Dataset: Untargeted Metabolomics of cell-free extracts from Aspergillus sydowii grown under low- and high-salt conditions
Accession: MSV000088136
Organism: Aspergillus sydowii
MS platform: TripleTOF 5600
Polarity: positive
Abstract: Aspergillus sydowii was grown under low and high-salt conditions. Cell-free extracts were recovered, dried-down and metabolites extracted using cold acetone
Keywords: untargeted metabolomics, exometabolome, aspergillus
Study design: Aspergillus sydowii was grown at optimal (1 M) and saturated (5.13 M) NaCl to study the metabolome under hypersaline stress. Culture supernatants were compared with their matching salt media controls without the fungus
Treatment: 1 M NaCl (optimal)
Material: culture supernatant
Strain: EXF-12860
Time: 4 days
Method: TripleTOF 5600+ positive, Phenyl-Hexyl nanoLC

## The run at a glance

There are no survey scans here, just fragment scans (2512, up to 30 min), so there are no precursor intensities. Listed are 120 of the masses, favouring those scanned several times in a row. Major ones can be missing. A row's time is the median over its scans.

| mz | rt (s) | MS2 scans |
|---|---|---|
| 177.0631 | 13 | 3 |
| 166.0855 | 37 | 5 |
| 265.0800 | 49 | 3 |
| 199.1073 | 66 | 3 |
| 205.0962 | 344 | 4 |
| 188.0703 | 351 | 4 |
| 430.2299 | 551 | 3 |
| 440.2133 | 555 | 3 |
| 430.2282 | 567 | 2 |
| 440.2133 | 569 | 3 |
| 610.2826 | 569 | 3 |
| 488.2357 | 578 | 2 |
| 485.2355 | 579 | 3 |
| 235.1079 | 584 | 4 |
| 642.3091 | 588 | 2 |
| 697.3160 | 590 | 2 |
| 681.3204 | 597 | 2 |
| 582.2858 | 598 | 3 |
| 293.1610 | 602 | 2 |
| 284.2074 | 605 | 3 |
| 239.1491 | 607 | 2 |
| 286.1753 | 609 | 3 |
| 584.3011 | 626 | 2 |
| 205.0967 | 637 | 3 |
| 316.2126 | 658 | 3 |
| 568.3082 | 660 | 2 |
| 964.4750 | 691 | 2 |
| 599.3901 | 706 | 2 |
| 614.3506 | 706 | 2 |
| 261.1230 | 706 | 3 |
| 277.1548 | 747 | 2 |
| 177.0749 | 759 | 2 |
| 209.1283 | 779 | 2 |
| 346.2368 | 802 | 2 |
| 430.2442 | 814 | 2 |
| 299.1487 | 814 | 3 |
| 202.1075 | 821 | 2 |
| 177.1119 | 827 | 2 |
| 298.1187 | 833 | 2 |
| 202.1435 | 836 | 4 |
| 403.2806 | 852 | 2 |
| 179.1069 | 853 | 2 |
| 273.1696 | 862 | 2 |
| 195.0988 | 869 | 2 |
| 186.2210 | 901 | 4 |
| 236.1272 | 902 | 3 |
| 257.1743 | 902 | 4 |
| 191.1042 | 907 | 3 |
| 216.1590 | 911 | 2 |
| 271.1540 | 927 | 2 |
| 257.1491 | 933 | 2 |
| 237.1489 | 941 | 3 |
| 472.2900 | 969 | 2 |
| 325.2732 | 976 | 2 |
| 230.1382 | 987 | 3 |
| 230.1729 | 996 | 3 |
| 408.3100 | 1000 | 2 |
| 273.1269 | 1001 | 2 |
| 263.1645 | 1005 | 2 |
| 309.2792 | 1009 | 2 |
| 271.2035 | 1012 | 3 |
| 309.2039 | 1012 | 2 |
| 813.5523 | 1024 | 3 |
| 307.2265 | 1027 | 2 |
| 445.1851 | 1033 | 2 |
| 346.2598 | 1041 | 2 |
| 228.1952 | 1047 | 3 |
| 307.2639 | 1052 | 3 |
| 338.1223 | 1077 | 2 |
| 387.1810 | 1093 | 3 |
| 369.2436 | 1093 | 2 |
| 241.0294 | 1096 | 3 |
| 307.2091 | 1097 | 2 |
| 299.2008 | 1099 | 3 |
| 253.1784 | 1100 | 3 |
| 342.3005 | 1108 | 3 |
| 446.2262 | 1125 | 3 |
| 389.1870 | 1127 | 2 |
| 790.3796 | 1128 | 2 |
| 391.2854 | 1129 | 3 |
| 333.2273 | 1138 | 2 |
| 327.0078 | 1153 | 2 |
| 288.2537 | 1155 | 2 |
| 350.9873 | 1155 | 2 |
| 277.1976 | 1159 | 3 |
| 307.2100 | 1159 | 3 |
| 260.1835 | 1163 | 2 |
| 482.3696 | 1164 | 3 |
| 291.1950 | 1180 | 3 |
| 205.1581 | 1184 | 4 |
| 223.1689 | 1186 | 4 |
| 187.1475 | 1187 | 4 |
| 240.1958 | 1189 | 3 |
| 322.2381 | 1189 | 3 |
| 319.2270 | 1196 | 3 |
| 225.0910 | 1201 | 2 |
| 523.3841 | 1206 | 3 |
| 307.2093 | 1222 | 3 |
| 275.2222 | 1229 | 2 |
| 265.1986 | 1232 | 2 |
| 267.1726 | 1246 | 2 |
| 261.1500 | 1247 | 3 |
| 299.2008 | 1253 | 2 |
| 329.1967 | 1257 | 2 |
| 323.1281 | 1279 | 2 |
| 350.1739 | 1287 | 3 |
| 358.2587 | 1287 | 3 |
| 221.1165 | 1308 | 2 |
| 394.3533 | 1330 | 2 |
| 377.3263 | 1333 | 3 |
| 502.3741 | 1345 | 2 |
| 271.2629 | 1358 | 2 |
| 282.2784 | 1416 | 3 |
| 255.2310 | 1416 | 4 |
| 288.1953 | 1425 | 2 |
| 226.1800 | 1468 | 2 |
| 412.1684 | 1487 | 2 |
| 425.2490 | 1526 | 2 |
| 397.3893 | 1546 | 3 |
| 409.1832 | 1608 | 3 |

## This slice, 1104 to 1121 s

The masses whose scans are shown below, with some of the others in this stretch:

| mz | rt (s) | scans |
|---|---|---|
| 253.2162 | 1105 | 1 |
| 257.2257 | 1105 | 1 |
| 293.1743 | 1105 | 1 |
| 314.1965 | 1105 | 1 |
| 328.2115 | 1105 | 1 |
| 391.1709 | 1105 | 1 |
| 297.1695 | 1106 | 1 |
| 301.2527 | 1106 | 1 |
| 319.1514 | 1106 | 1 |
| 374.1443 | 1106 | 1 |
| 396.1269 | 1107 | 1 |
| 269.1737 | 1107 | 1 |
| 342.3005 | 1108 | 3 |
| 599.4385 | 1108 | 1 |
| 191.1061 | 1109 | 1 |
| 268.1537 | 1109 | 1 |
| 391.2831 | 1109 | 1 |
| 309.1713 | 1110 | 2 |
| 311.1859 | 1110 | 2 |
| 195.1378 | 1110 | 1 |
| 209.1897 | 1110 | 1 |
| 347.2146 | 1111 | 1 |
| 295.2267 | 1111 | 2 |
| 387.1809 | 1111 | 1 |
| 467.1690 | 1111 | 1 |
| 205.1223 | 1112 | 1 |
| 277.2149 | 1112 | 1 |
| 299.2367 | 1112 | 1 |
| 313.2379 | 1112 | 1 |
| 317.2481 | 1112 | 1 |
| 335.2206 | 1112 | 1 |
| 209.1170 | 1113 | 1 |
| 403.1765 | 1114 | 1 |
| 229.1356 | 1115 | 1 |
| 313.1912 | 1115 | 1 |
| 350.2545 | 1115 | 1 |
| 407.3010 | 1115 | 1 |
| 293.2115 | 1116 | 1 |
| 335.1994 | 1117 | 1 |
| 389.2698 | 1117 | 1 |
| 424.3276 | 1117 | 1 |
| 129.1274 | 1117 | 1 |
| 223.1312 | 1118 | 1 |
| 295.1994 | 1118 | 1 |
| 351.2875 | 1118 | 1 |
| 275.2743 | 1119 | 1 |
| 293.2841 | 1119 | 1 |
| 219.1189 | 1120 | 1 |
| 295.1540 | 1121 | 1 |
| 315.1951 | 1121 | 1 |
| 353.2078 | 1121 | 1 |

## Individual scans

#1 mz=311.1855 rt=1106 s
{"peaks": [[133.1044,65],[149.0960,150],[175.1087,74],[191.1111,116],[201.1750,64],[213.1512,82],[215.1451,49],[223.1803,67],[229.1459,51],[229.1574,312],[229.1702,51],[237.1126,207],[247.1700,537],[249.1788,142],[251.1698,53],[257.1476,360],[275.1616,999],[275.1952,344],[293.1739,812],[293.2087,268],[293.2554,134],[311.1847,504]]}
Likely formula C17H26O5 ([M+H]+, ion C17H27O5+).

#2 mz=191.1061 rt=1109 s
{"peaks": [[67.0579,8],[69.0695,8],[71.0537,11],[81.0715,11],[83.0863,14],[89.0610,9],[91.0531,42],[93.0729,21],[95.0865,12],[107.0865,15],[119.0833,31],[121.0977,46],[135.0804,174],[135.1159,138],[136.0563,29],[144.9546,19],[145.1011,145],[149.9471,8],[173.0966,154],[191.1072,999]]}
Ion formula C12H15O2+; adduct and structure open.
Peak formulas, by exact mass: m/z 69.0695 C5H9+ loss of C7H6O2; m/z 81.0715 C6H9+ loss of C6H6O2; m/z 83.0863 C6H11+ loss of C6H4O2; m/z 91.0531 C7H7+ loss of C5H8O2; m/z 95.0865 C7H11+ loss of C5H4O2; m/z 107.0865 C8H11+ loss of C4H4O2; m/z 135.0804 C9H11O+ loss of C3H4O; m/z 135.1159 C10H15+ loss of C2O2; m/z 145.1011 C11H13+ loss of CH2O2; m/z 173.0966 C12H13O+ loss of H2O; m/z 191.1072 C12H15O2+ (precursor)

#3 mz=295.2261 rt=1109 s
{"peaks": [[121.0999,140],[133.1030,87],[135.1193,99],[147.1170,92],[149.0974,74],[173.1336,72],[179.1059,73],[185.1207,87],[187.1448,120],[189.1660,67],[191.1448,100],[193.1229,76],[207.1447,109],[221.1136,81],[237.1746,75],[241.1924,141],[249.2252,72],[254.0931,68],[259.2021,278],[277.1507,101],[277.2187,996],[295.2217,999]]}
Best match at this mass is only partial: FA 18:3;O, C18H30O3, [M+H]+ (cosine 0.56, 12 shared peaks). Formula candidates: C18H31O3+, score 0.93. The first would be C18H30O3 as [M+H]+. If C18H31O3+: assigned ions: 277.2187 C18H29O2+, 193.1229 C12H17O2+, 191.1448 C13H19O+, 179.1059 C11H15O2+, 149.0974 C10H13O+, 147.1170 C11H15+, 133.1030 C10H13+, 121.0999 C9H13+.

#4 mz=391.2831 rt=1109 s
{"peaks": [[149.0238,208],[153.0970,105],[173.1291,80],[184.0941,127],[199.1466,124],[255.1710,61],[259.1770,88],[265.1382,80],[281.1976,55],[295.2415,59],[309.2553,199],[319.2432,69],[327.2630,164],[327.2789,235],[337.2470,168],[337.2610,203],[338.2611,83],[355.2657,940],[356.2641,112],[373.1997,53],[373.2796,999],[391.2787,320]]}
Likely formula C24H38O4 ([M+H]+, ion C24H39O4+).

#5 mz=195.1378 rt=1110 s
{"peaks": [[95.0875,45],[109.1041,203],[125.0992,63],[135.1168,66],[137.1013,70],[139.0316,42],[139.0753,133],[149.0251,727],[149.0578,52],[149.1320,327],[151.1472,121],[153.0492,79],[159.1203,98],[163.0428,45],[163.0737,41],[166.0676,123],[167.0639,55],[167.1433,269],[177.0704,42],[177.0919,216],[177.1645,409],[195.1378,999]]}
Ion formula C12H19O2+; adduct and structure open. This scan alone may not settle the call.

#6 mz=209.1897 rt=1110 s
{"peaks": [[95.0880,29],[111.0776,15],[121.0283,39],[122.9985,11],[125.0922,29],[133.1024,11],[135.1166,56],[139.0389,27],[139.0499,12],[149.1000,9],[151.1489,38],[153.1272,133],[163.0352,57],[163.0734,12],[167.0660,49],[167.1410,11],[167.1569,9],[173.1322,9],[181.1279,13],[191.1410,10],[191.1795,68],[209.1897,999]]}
Likely formula C14H24O ([M+H]+, ion C14H25O+).
Peak formulas, by exact mass: m/z 135.1166 C10H15+ loss of C4H10O; m/z 151.1489 C11H19+ loss of C3H6O; m/z 153.1272 C10H17O+ loss of C4H8; m/z 191.1795 C14H23+ loss of H2O; m/z 209.1897 C14H25O+ (precursor)

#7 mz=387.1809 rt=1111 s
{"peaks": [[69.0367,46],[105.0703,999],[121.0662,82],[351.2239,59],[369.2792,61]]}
Tentatively Cc1ccc(C2OC3COC(c4ccc(C)cc4)OC3C(C(O)CO)O2)cc1 (C22H26O6, [M+H]+).
Peak formulas, by exact mass: m/z 105.0703 C8H9+; m/z 121.0662 C8H9O+
Ranked candidates for C22H26O6 [M+H]+: Cc1ccc(C2OC3COC(c4ccc(C)cc4)OC3C(C(O)CO)O2)cc1, p=0.66; not listed, p=0.34

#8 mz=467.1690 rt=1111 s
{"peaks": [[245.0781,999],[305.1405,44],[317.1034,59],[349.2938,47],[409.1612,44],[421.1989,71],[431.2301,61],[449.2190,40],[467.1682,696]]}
Best ion formula, uncertain: C24H28NaO8+. This scan alone may not settle the call.
Peak formulas, by exact mass: m/z 245.0781 C12H14NaO4+; m/z 305.1405 C17H21O5+ loss of C7H7NaO3; m/z 317.1034 C17H17O6+ loss of C7H11NaO2; m/z 467.1682 C24H28NaO8+ (precursor)

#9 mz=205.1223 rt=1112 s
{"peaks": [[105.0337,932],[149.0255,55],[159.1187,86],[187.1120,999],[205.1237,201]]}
Ion formula C13H17O2+; adduct and structure open. Likely class: Organooxygen compounds.
Peak formulas, by exact mass: m/z 105.0337 C7H5O+ loss of C6H12O; m/z 159.1187 C12H15+ loss of CH2O2; m/z 187.1120 C13H15O+ loss of H2O; m/z 205.1237 C13H17O2+ (precursor)

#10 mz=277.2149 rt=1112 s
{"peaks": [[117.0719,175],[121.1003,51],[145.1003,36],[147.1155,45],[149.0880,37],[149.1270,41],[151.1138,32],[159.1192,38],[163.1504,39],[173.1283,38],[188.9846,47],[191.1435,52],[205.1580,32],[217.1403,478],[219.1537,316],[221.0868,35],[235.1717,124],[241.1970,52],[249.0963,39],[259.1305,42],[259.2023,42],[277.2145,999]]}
Best ion formula, uncertain: C18H29O2+. Another ion of the same compound would help confirm this.

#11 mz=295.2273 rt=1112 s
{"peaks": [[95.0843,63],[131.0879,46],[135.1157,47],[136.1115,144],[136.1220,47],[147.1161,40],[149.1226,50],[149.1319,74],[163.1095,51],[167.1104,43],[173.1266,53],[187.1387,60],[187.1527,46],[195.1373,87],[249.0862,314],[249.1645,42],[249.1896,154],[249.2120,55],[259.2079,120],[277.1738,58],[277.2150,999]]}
Likely formula C18H30O3 ([M+H]+, ion C18H31O3+).
Peak formulas, by exact mass: m/z 95.0843 C7H11+; m/z 135.1157 C10H15+ loss of C8H16O3; m/z 147.1161 C11H15+ loss of C7H16O3; m/z 149.1319 C11H17+ loss of C7H14O3; m/z 195.1373 C12H19O2+ loss of C6H12O; m/z 259.2079 C18H27O+ loss of 2 H2O; m/z 277.2150 C18H29O2+ loss of H2O

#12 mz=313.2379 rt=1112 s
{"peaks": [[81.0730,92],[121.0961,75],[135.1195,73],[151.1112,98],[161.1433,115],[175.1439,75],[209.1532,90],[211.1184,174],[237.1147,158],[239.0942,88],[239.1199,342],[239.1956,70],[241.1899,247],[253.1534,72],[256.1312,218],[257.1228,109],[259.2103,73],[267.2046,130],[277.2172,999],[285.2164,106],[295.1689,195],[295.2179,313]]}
Best ion formula, uncertain: C18H33O4+. Much of the strong signal is not assigned to this ion.

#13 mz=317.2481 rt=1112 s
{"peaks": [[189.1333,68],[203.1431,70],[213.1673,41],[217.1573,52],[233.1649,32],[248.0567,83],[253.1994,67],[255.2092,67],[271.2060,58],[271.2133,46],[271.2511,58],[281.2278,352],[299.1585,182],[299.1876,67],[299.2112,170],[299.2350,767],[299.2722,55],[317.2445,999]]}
Likely formula C21H32O2 ([M+H]+, ion C21H33O2+).
Peak formulas, by exact mass: m/z 203.1431 C14H19O+ loss of C7H14O; m/z 217.1573 C15H21O+ loss of C6H12O; m/z 255.2092 C19H27+ loss of C2H6O2; m/z 271.2060 C19H27O+ loss of C2H6O; m/z 281.2278 C21H29+ loss of 2 H2O; m/z 299.2350 C21H31O+ loss of H2O; m/z 317.2445 C21H33O2+ (precursor)
Ranked candidates for C21H32O2 [M+H]+: 5beta-pregnan-3,20-dione, CC(=O)C1CCC2C3CCC4CC(=O)CCC4(C)C3CCC12C, p=0.36; pregnenolone, CC(=O)C1CCC2C3CC=C4CC(O)CCC4(C)C3CCC12C, p=0.06; not listed, p=0.58

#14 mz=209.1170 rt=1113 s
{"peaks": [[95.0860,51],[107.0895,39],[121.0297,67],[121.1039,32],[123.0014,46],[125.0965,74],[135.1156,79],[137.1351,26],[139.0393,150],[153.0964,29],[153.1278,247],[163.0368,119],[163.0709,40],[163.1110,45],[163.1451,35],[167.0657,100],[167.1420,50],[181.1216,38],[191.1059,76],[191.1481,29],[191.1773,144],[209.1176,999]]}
Ion formula C12H17O3+; adduct and structure open.
Peak formulas, by exact mass: m/z 95.0860 C7H11+ loss of C5H6O3; m/z 121.0297 C7H5O2+ loss of C5H12O; m/z 125.0965 C8H13O+ loss of C4H4O2; m/z 135.1156 C10H15+ loss of C2H2O3; m/z 139.0393 C7H7O3+ loss of C5H10; m/z 153.1278 C10H17O+ loss of C2O2; m/z 163.1110 C11H15O+ loss of CH2O2; m/z 181.1216 C11H17O2+ loss of CO; m/z 191.1059 C12H15O2+ loss of H2O; m/z 209.1176 C12H17O3+ (precursor)

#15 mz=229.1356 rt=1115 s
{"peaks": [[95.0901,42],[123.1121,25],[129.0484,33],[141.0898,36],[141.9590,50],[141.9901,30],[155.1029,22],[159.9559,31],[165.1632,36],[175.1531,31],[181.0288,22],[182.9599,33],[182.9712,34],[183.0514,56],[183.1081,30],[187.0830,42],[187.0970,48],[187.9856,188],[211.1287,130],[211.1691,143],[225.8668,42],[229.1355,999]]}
No annotation.

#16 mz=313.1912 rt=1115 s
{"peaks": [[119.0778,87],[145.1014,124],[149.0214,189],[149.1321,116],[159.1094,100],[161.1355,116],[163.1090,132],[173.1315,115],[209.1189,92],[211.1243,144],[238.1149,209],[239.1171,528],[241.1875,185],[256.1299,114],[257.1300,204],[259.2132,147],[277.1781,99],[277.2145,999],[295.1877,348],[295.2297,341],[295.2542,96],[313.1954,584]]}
Neutral losses: HCl to 277.2145, C4H8 to 257.1300.

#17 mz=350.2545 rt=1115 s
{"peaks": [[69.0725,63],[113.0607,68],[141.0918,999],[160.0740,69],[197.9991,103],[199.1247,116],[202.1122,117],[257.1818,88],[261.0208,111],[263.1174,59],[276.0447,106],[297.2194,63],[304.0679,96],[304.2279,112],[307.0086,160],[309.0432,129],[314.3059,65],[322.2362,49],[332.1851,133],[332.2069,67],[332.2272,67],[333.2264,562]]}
Likely formula C17H32O6 ([M+NH4]+, ion C17H36NO6+). This scan alone may not settle the call.
Peak formulas, by exact mass: m/z 113.0607 C6H9O2+; m/z 141.0918 C8H13O2+; m/z 333.2264 C17H33O6+ loss of NH3

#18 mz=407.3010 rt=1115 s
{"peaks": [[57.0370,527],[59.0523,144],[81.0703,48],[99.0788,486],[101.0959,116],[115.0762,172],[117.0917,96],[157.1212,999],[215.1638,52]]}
Likely formula C21H42O7 ([M+H]+, ion C21H43O7+). Likely class: Organooxygen compounds.
Peak formulas, by exact mass: m/z 81.0703 C6H9+; m/z 101.0959 C6H13O+; m/z 115.0762 C6H11O2+; m/z 117.0917 C6H13O2+; m/z 157.1212 C9H17O2+; m/z 215.1638 C12H23O3+ loss of C9H20O4
Ranked candidates: C=CCOCC(C)OCC(C)OCC(C)OCC(C)OCC(C)OCC(C)O as [M+H]+, p=0.45; PPG (7), CC(O)COC(C)COC(C)COC(C)COC(C)COC(C)COC(C)CO as [M+H-H2O]+, p=0.15; C=CCOC(C)COC(C)COC(C)COC(C)COC(C)COC(C)CO as [M+H]+ (in silico), p=0.04; not listed, p=0.36

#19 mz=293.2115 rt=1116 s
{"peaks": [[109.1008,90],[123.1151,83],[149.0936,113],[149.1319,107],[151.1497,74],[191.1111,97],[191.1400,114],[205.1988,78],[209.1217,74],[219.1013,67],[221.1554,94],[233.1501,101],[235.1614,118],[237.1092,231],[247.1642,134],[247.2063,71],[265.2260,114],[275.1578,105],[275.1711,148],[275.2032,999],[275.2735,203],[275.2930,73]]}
Ion formula C18H29O3+; adduct and structure open.

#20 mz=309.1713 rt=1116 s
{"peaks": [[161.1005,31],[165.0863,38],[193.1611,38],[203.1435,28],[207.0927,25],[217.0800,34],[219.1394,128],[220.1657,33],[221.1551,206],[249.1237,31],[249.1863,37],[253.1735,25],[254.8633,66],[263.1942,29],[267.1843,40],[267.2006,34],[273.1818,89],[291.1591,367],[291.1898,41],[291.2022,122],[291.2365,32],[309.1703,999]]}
Formula candidates: C17H25O5+, score 0.67. The first would be C17H24O5 as [M+H]+. If C17H25O5+: fragments: 291.1591 C17H23O4+, 221.1551 C14H21O2+, 219.1394 C14H19O2+, 203.1435 C14H19O+. Neutral losses: H2O to 291.1591.

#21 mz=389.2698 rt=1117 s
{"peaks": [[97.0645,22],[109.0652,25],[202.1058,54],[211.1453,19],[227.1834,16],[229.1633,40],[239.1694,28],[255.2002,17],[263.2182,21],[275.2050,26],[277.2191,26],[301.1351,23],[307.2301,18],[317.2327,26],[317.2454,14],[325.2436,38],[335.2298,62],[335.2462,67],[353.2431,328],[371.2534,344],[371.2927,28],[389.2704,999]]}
Ion formula C24H37O4+; adduct and structure open. This scan alone may not settle the call.

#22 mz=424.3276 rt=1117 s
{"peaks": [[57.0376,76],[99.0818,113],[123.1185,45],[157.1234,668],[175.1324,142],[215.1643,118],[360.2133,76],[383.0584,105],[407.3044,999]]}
Elutes with scan 18, and the two masses fit one molecule, C21H42O7, as [M+H]+ there and [M+NH4]+ here. Tentatively C=CCOCC(C)OCC(C)OCC(C)OCC(C)OCC(C)OCC(C)O or a related isomer (C21H42O7, [M+NH4]+). Likely class: Organooxygen compounds.
Peak formulas, by exact mass: m/z 99.0818 C6H11O+; m/z 123.1185 C9H15+; m/z 157.1234 C9H17O2+; m/z 175.1324 C9H19O3+; m/z 215.1643 C12H23O3+; m/z 407.3044 C21H43O7+ loss of NH3
Ranked candidates for C21H42O7 [M+NH4]+: C=CCOCC(C)OCC(C)OCC(C)OCC(C)OCC(C)OCC(C)O, p=0.39; not listed, p=0.61

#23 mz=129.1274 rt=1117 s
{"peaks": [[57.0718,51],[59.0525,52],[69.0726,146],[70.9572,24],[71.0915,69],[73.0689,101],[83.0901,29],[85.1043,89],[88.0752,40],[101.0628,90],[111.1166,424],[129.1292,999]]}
Neutral losses: H2O to 111.1166. By mass alone: 111.1166 C8H15+.

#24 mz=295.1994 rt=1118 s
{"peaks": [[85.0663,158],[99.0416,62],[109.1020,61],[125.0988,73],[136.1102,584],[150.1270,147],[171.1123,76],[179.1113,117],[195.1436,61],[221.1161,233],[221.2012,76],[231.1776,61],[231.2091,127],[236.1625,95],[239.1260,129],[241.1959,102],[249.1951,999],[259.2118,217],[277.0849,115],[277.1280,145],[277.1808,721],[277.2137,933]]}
Neutral losses: CH2O2 to 249.1951. By mass alone: 109.1020 C8H13+, 85.0663 C5H9O+.

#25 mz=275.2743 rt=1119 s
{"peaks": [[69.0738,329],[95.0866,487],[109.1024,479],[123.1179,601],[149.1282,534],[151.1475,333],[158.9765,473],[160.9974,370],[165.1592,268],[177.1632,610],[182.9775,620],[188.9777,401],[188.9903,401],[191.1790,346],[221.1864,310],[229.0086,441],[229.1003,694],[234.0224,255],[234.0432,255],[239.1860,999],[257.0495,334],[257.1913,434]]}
Ion formula C20H35+; adduct and structure open. This scan alone may not settle the call.

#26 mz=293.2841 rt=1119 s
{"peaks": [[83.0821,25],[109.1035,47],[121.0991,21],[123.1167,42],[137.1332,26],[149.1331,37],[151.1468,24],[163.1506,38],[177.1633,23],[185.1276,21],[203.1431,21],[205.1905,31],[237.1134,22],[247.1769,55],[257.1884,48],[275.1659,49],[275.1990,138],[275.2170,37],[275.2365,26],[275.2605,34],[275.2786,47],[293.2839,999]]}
Ion formula C20H37O+; adduct and structure open. This scan alone may not settle the call.

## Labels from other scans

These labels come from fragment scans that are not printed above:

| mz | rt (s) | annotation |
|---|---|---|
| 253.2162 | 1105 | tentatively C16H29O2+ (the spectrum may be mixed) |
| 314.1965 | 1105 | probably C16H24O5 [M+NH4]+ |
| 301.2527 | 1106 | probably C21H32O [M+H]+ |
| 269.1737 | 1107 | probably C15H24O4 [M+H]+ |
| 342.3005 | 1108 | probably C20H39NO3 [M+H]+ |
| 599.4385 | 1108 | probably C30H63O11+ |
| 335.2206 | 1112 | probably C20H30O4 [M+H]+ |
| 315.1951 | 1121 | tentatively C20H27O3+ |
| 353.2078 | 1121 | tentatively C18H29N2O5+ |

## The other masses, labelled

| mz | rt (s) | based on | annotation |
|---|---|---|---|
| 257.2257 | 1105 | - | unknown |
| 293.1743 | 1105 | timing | probably [M+H-H2O]+ of the molecule that gives 311.1859 (C17H26O5) |
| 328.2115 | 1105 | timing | probably [M+NH4]+ of the molecule that gives 311.1859 (C17H26O5) |
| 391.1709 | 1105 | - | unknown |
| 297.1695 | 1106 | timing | probably [M+H]+ of the molecule that gives 314.1965 (C16H24O5) |
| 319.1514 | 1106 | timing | probably [M+Na]+ of the molecule that gives 314.1965 (C16H24O5) |
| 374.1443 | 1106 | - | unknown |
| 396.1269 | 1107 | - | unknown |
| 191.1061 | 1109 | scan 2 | C12H15O2+ |
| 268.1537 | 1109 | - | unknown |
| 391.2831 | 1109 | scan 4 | probably C24H38O4 [M+H]+ |
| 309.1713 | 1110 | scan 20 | unknown |
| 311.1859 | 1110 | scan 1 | probably C17H26O5 [M+H]+ |
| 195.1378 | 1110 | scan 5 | probably C12H19O2+ |
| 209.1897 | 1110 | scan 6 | probably C14H24O [M+H]+ |
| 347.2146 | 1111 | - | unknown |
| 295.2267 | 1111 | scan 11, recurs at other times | probably C18H30O3 [M+H]+ (perhaps background, or a peak's tail) |
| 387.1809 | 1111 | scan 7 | tentatively Cc1ccc(C2OC3COC(c4ccc(C)cc4)OC3C(C(O)CO)O2)cc1, C22H26O6 [M+H]+ |
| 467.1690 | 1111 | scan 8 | tentatively C24H28NaO8+ |
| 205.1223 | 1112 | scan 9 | C13H17O2+ |
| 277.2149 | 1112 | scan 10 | tentatively C18H29O2+ |
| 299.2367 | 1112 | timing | probably [M+H-H2O]+ of the molecule that gives 317.2481 (C21H32O2) |
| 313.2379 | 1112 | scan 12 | tentatively C18H33O4+ (the spectrum may be mixed) |
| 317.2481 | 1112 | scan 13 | probably C21H32O2 [M+H]+ |
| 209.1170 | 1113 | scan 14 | C12H17O3+ |
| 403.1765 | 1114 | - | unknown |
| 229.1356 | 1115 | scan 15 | unknown |
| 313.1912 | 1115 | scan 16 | unknown |
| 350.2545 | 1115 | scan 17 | probably C17H32O6 [M+NH4]+ |
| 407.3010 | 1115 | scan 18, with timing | probably [M+H]+ of the molecule that gives 424.3276 (tentatively C=CCOCC(C)OCC(C)OCC(C)OCC(C)OCC(C)OCC(C)O or an isomer), usually a lab contaminant |
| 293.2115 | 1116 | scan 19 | probably C18H29O3+ |
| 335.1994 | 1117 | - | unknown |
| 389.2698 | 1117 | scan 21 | probably C24H37O4+ |
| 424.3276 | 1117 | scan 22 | tentatively C=CCOCC(C)OCC(C)OCC(C)OCC(C)OCC(C)OCC(C)O or an isomer, C21H42O7 [M+NH4]+, usually a lab contaminant |
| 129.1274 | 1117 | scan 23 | unknown |
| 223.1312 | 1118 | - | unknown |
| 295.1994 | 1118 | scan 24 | unknown |
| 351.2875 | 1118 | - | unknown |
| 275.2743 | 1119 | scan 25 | probably C20H35+ |
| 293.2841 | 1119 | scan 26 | probably C20H37O+ |
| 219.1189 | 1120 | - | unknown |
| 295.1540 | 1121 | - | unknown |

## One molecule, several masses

- At 1105 s, 3 masses probably come from one molecule, C16H24O5: 314.1965 [M+NH4]+, 297.1695 [M+H]+ and 319.1514 [M+Na]+.
- At 1110 s, 3 masses probably come from one molecule, C17H26O5: 311.1859 [M+H]+, 328.2115 [M+NH4]+ and 293.1743 [M+H-H2O]+.
- At 1112 s, 2 masses probably come from one molecule, C21H32O2: 317.2481 [M+H]+ and 299.2367 [M+H-H2O]+.
- At 1117 s, 2 masses probably come from one molecule, tentatively C=CCOCC(C)OCC(C)OCC(C)OCC(C)OCC(C)OCC(C)O or an isomer (C21H42O7), usually a lab contaminant: 424.3276 [M+NH4]+ and 407.3010 [M+H]+.